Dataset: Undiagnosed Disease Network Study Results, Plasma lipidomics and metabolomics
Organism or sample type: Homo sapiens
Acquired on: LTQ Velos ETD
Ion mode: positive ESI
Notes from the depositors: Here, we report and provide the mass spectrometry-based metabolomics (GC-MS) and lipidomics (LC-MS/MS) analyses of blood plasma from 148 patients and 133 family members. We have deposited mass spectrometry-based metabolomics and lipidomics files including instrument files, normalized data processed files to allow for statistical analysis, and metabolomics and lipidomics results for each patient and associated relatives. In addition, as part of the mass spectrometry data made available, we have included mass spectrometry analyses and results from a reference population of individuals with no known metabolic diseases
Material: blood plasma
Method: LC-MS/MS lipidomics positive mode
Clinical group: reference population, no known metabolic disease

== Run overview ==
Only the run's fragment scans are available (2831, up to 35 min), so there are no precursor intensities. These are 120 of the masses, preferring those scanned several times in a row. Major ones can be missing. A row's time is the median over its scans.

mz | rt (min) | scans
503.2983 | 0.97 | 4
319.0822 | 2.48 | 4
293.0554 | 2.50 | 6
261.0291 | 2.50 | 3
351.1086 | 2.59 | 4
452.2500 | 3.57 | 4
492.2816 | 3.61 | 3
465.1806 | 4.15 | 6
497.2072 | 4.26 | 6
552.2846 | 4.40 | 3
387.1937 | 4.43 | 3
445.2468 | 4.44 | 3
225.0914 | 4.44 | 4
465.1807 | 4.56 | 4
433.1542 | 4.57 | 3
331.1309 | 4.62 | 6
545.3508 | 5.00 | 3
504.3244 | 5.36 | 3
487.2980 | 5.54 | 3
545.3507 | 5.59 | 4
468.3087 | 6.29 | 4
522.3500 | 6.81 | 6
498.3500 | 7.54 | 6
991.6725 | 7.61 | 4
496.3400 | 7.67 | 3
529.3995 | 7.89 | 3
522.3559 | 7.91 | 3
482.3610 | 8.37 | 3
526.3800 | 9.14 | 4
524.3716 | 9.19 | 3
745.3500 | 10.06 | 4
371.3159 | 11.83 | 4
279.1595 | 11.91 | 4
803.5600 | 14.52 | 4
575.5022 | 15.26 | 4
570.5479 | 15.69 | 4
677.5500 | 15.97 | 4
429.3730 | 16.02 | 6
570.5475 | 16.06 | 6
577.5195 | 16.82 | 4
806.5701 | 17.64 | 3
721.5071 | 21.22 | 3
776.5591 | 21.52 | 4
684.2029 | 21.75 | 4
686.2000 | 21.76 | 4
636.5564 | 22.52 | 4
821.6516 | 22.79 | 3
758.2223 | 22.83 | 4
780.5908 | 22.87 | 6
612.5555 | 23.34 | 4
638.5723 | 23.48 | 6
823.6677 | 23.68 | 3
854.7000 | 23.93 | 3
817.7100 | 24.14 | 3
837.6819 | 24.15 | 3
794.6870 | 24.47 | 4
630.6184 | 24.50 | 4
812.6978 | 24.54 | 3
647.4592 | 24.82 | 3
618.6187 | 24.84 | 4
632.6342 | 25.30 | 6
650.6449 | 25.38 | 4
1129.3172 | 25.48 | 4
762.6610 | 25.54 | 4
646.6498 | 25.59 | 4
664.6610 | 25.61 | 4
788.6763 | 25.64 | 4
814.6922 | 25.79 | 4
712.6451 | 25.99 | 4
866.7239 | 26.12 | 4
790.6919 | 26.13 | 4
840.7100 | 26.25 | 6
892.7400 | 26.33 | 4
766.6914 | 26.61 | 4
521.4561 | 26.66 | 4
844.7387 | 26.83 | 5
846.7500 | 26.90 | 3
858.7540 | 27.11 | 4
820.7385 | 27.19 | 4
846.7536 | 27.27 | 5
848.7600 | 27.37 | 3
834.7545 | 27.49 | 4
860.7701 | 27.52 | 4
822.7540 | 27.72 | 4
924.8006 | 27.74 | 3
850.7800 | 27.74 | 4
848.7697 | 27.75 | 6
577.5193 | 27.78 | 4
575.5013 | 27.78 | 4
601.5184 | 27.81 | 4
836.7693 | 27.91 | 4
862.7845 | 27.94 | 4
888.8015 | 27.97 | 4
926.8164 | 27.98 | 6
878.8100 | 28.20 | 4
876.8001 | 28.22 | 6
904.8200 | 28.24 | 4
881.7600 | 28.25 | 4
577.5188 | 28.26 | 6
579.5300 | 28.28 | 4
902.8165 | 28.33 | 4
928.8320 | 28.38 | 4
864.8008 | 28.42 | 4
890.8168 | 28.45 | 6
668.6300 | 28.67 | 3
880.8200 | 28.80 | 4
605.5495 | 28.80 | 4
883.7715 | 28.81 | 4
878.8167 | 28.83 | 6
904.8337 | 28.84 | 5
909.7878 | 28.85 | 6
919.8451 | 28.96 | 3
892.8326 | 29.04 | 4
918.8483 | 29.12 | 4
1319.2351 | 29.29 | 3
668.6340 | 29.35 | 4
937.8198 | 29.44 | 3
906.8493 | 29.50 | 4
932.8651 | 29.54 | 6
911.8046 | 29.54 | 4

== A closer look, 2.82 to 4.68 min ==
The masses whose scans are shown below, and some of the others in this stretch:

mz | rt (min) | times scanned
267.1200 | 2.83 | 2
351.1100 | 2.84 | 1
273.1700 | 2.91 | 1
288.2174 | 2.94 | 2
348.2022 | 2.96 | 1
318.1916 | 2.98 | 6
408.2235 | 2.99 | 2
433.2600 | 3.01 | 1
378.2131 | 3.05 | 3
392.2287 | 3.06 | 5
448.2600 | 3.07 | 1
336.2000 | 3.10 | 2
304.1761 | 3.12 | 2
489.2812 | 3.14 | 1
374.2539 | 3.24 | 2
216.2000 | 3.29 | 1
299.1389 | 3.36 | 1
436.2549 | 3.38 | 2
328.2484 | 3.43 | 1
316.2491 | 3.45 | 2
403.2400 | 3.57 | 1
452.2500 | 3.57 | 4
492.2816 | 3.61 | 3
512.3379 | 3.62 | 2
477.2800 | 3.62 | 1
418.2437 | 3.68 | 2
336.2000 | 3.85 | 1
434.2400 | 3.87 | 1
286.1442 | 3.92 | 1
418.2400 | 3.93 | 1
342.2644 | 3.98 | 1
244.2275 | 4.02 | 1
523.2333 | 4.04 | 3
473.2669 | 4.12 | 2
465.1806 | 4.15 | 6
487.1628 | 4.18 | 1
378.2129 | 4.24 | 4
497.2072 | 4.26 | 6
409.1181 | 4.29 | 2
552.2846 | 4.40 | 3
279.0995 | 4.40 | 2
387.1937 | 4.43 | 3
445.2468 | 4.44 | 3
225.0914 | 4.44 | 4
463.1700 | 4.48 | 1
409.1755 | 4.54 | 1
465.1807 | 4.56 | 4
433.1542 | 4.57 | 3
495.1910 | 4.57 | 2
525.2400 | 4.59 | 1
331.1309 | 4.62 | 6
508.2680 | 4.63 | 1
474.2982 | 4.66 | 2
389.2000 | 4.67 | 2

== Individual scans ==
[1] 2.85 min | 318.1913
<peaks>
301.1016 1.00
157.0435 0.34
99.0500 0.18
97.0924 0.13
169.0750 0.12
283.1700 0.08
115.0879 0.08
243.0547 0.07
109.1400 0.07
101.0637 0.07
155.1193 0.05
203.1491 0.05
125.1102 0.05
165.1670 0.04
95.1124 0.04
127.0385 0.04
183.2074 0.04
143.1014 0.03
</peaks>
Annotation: The ion is C15H28NO6+. This scan alone may not settle the call. Much of the strong signal is not assigned to this ion.

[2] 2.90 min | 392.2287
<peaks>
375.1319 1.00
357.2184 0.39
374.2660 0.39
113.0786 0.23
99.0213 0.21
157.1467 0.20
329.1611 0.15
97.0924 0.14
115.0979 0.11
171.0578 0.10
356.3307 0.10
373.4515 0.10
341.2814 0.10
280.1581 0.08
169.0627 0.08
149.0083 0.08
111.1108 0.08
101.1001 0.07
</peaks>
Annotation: Best ion formula, uncertain: C18H34NO8+. Another ion of the same compound would help confirm this. Much of the strong signal is not assigned to this ion.

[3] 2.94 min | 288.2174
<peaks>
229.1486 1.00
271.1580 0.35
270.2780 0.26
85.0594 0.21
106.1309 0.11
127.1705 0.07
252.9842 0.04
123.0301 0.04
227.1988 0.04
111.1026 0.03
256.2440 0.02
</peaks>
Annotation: Best ion formula, uncertain: C15H30NO4+. Much of the strong signal is not assigned to this ion.

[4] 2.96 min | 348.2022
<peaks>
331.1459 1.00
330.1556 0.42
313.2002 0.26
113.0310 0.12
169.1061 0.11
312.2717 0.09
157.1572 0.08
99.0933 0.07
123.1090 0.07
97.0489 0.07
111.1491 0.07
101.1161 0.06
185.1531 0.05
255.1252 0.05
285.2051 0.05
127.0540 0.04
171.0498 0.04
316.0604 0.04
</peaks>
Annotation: Best ion formula, uncertain: C16H30NO7+. This scan alone may not settle the call. Much of the strong signal is not assigned to this ion.

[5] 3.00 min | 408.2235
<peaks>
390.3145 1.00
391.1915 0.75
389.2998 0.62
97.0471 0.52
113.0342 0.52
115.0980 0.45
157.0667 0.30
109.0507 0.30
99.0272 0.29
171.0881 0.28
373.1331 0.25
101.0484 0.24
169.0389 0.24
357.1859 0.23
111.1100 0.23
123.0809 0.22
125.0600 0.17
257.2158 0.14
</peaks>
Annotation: Small ions: 125.0600 C7H9O2+, 123.0809 C8H11O+, 115.0980 C4H11N4+, 113.0342 C4H5N2O2+. No formula scored well. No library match.

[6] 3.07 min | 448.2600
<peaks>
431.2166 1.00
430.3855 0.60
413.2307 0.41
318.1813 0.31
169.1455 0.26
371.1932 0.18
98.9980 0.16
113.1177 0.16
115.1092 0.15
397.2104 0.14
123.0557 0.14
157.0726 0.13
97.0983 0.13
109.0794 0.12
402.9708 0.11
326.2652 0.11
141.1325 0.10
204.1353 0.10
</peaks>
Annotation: Small ions: 123.0557 C6H7N2O+. No formula scored well. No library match.

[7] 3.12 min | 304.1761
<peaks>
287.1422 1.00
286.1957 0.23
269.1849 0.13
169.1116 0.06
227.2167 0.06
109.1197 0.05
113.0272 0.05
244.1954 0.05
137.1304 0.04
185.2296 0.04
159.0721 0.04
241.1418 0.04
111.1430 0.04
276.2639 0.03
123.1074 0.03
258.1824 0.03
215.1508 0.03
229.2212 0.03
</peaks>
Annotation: Best ion formula, uncertain: C14H26NO6+. This scan alone may not settle the call. Much of the strong signal is not assigned to this ion.

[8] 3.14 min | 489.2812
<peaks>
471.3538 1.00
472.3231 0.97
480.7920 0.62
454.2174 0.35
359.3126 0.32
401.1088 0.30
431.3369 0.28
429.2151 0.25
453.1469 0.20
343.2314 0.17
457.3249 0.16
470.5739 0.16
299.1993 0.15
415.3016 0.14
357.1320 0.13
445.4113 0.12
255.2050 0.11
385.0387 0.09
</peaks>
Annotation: Best ion formula, uncertain: C26H42NaO7+. This scan alone may not settle the call. Much of the strong signal is not assigned to this ion.

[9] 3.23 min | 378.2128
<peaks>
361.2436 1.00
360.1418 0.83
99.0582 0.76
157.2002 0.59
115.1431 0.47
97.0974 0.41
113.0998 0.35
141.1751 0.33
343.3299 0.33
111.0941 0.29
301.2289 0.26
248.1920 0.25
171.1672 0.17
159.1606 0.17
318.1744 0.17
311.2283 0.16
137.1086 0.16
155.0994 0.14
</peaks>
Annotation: Best ion formula, uncertain: C17H32NO8+. This scan alone may not settle the call. Much of the strong signal is not assigned to this ion.

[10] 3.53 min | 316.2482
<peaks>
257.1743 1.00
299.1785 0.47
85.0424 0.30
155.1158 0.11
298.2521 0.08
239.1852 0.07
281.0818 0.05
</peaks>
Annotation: The ion is C17H34NO4+.
Peak assignments:
- 257.1743 C14H25O4+ (C3H9N lost)

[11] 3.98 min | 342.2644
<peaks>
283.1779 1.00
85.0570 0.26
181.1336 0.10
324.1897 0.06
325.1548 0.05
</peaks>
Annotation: The ion is C19H36NO4+. This scan alone may not settle the call.

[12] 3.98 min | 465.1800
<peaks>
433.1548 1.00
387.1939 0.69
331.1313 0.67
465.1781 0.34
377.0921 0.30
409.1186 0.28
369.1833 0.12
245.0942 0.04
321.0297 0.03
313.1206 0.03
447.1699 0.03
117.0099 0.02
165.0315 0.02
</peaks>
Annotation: Losses from the precursor: CH4O to 433.1548, C4H8 to 409.1186. Tentative formulas, best first: C20H35O8P2+, score 0.59. The first would be C20H34O8P2 as [M+H]+. Assuming C20H35O8P2+: peaks explained: 433.1548 C19H31O7P2+, 409.1186 C16H27O8P2+, 377.0921 C15H23O7P2+, 369.1833 C19H30O5P+. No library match.

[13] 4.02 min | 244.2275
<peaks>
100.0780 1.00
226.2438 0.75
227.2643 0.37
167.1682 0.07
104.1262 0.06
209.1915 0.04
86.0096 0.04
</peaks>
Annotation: Best ion formula, uncertain: C14H30NO2+. Much of the strong signal is not assigned to this ion.

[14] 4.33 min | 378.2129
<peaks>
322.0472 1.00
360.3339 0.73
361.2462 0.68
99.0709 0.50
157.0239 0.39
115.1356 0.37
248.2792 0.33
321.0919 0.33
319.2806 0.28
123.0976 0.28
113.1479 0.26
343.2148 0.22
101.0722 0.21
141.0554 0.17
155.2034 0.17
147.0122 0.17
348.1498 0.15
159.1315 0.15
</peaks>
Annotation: Best ion formula, uncertain: C17H32NO8+. This scan alone may not settle the call. Much of the strong signal is not assigned to this ion.

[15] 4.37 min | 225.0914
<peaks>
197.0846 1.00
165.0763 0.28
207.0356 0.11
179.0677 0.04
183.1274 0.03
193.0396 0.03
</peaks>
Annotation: Best ion formula, uncertain: C15H13O2+. This scan alone may not settle the call. Much of the strong signal is not assigned to this ion.

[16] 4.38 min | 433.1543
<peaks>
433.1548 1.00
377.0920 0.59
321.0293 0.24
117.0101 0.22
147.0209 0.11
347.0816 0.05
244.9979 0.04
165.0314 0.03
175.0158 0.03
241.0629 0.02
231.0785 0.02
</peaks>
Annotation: Best ion formula, uncertain: C19H31O7P2+.
Peak assignments:
- 147.0209 C5H8O3P+
- 165.0314 C5H10O4P+
- 175.0158 C6H8O4P+
- 244.9979 C5H11O7P2+ (C14H20 lost)
- 321.0293 C11H15O7P2+ (C8H16 lost)
- 347.0816 C14H21O6P2+ (C5H10O lost)
- 377.0920 C15H23O7P2+ (C4H8 lost)
- 433.1548 C19H31O7P2+ (precursor)
Candidates for C19H30O7P2 [M+H]+, with the chance of each:
- CC(C)(C)c1ccc(OP2(=O)OCC3(COP(=O)(O)C3)CO2)c(C(C)(C)C)c1 (in silico): 0.16
- something else: 0.84

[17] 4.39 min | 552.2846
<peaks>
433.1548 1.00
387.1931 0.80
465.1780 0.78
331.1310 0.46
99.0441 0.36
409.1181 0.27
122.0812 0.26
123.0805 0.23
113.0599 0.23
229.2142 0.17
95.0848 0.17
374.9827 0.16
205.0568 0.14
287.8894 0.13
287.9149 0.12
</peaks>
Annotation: Small ions: 123.0805 C8H11O+, 122.0812 C4H12NO3+, 113.0599 C6H9O2+, 99.0441 C5H7O2+. No formula scored well. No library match.

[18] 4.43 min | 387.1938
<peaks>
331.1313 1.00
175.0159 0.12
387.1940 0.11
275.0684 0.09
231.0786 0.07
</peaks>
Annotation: Losses from the precursor: C4H8 to 331.1313. Tentative formulas, best first: C19H32O6P+, score 0.20. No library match.

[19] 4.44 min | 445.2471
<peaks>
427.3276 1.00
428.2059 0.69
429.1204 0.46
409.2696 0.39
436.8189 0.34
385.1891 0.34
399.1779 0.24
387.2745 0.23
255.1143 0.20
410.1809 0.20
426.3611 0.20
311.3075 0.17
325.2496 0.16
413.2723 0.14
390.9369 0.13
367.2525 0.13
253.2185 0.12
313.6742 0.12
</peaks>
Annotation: Losses from the precursor: HCl to 409.2696. No formula scored well. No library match.

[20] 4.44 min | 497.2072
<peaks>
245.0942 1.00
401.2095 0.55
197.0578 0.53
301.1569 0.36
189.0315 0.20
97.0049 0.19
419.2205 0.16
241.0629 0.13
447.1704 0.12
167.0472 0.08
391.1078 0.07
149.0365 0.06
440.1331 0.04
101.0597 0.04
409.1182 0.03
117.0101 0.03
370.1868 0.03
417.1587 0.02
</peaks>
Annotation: Best ion formula, uncertain: C21H39O9P2+.
Peak assignments:
- 97.0049 CH6O3P+
- 149.0365 C5H10O3P+
- 167.0472 C5H12O4P+
- 189.0315 C7H10O4P+
- 197.0578 C6H14O5P+
- 241.0629 C11H14O4P+
- 245.0942 C11H18O4P+
- 301.1569 C15H26O4P+ (C6H13O5P lost)
- 401.2095 C20H34O6P+ (CH5O3P lost)
- 447.1704 C20H33O7P2+

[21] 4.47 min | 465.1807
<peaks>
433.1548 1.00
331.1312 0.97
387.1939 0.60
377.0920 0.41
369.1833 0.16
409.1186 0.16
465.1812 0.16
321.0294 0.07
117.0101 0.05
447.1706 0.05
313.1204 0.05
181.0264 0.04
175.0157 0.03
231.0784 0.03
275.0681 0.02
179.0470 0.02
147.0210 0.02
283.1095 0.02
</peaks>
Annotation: Losses from the precursor: CH4O to 433.1548, C4H8 to 409.1186. Tentative formulas, best first: C20H35O8P2+, score 0.55. The first would be C20H34O8P2 as [M+H]+. Assuming C20H35O8P2+: fragment formulas: 447.1706 C20H33O7P2+, 433.1548 C19H31O7P2+, 409.1186 C16H27O8P2+, 377.0920 C15H23O7P2+, 369.1833 C19H30O5P+, 321.0294 C11H15O7P2+, 313.1204 C15H22O5P+, 181.0264 C5H10O5P+. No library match.

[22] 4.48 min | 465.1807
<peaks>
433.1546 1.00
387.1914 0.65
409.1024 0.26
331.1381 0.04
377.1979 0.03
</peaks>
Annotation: Losses from the precursor: CH4O to 433.1546. Tentative formulas, best first: C21H29N4O6S+, score 0.22. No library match.

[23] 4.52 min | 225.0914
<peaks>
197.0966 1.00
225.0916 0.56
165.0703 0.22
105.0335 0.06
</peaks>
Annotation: [M+H-H2O]+ of C15H14O3; best candidate, uncertain: methyl 2-hydroxy-2,2-diphenylacetate, COC(=O)C(O)(c1ccccc1)c1ccccc1.
Peak assignments:
- 105.0335 C7H5O+ (C8H8O lost)
- 165.0703 C13H9+ (C2H4O2 lost)
- 197.0966 C14H13O+ (CO lost)
- 225.0916 C15H13O2+ (precursor)
Candidates for C15H14O3 [M+H-H2O]+, with the chance of each:
- methyl 2-hydroxy-2,2-diphenylacetate, COC(=O)C(O)(c1ccccc1)c1ccccc1: 0.69
- something else: 0.31

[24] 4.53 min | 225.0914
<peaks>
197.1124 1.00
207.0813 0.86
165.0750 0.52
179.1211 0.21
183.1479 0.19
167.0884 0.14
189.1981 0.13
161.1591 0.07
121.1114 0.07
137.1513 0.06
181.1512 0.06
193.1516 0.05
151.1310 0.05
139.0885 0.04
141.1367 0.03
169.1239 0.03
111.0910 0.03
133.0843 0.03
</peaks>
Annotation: The ion is C15H13O2+. This scan alone may not settle the call. Much of the strong signal is not assigned to this ion.

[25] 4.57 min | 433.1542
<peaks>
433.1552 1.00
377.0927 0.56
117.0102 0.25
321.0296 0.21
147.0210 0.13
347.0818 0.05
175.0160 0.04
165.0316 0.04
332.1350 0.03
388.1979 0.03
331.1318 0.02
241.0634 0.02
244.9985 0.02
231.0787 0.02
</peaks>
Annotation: Best ion formula, uncertain: C19H31O7P2+.
Peak assignments:
- 147.0210 C5H8O3P+
- 165.0316 C5H10O4P+
- 175.0160 C6H8O4P+
- 321.0296 C11H15O7P2+ (C8H16 lost)
- 347.0818 C14H21O6P2+ (C5H10O lost)
- 377.0927 C15H23O7P2+ (C4H8 lost)
- 433.1552 C19H31O7P2+ (precursor)
Candidates for C19H30O7P2 [M+H]+, with the chance of each:
- CC(C)(C)c1ccc(OP2(=O)OCC3(COP(=O)(O)C3)CO2)c(C(C)(C)C)c1 (in silico): 0.16
- something else: 0.84

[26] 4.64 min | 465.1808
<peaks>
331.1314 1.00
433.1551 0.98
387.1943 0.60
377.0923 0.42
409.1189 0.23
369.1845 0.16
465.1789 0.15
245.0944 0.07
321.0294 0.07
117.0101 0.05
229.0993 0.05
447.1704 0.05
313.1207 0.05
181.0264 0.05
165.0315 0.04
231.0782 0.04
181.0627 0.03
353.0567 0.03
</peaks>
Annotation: Losses from the precursor: CH4O to 433.1551, C4H8 to 409.1189. Tentative formulas, best first: C20H35O8P2+, score 0.50. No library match.

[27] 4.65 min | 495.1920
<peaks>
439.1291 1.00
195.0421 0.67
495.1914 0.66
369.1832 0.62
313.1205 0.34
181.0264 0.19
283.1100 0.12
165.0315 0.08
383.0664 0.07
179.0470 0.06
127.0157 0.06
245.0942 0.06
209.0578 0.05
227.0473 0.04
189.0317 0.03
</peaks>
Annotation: Losses from the precursor: C4H8 to 439.1291. Tentative formulas, best first: C21H37O9P2+, score 0.29. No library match.

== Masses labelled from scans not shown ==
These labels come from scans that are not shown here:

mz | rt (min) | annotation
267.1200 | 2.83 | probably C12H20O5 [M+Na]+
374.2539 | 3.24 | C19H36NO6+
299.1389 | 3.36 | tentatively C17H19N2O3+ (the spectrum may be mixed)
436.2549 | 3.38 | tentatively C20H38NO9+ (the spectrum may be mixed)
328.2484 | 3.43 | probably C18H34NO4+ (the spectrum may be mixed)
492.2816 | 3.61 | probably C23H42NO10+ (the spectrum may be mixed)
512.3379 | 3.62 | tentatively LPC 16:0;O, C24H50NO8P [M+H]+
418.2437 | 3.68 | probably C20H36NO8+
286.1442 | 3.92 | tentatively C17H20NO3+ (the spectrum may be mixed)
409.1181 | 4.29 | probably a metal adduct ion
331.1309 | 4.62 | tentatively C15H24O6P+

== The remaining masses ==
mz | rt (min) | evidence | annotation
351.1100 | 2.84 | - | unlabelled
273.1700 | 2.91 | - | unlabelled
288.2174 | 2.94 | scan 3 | tentatively C15H30NO4+ (the spectrum may be mixed)
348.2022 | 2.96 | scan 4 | tentatively C16H30NO7+ (the spectrum may be mixed)
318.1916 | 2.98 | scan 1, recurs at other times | probably C15H28NO6+ (the spectrum may be mixed) (perhaps background, or a peak's tail)
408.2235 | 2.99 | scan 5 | unlabelled
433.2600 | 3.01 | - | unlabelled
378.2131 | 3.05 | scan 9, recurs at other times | tentatively C17H32NO8+ (the spectrum may be mixed) (perhaps background, or a peak's tail)
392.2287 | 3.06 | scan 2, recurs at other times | tentatively C18H34NO8+ (the spectrum may be mixed) (perhaps background, or a peak's tail)
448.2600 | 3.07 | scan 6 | unlabelled
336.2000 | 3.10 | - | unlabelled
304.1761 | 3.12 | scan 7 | tentatively C14H26NO6+ (the spectrum may be mixed)
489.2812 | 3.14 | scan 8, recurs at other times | tentatively C26H42NaO7+ (the spectrum may be mixed) (perhaps background, or a peak's tail)
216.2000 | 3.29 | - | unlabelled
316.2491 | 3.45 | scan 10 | C17H34NO4+
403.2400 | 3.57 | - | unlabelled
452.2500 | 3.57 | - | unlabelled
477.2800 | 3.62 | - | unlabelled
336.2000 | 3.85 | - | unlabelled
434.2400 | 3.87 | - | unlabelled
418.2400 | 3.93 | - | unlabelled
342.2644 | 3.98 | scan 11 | probably C19H36NO4+
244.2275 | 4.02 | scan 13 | tentatively C14H30NO2+ (the spectrum may be mixed)
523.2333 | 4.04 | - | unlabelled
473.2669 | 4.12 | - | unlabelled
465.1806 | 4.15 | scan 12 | unlabelled
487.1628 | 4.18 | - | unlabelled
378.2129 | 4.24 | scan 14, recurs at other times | tentatively C17H32NO8+ (the spectrum may be mixed) (perhaps background, or a peak's tail)
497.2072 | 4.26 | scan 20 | tentatively C21H39O9P2+
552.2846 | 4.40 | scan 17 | unlabelled
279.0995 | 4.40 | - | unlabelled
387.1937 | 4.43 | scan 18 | unlabelled
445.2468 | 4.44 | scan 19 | unlabelled
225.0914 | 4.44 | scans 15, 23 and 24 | tentatively methyl 2-hydroxy-2,2-diphenylacetate, C15H14O3 [M+H-H2O]+
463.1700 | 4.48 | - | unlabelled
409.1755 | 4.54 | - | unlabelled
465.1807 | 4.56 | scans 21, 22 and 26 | unlabelled
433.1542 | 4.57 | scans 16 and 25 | tentatively C19H31O7P2+
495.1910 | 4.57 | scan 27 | unlabelled
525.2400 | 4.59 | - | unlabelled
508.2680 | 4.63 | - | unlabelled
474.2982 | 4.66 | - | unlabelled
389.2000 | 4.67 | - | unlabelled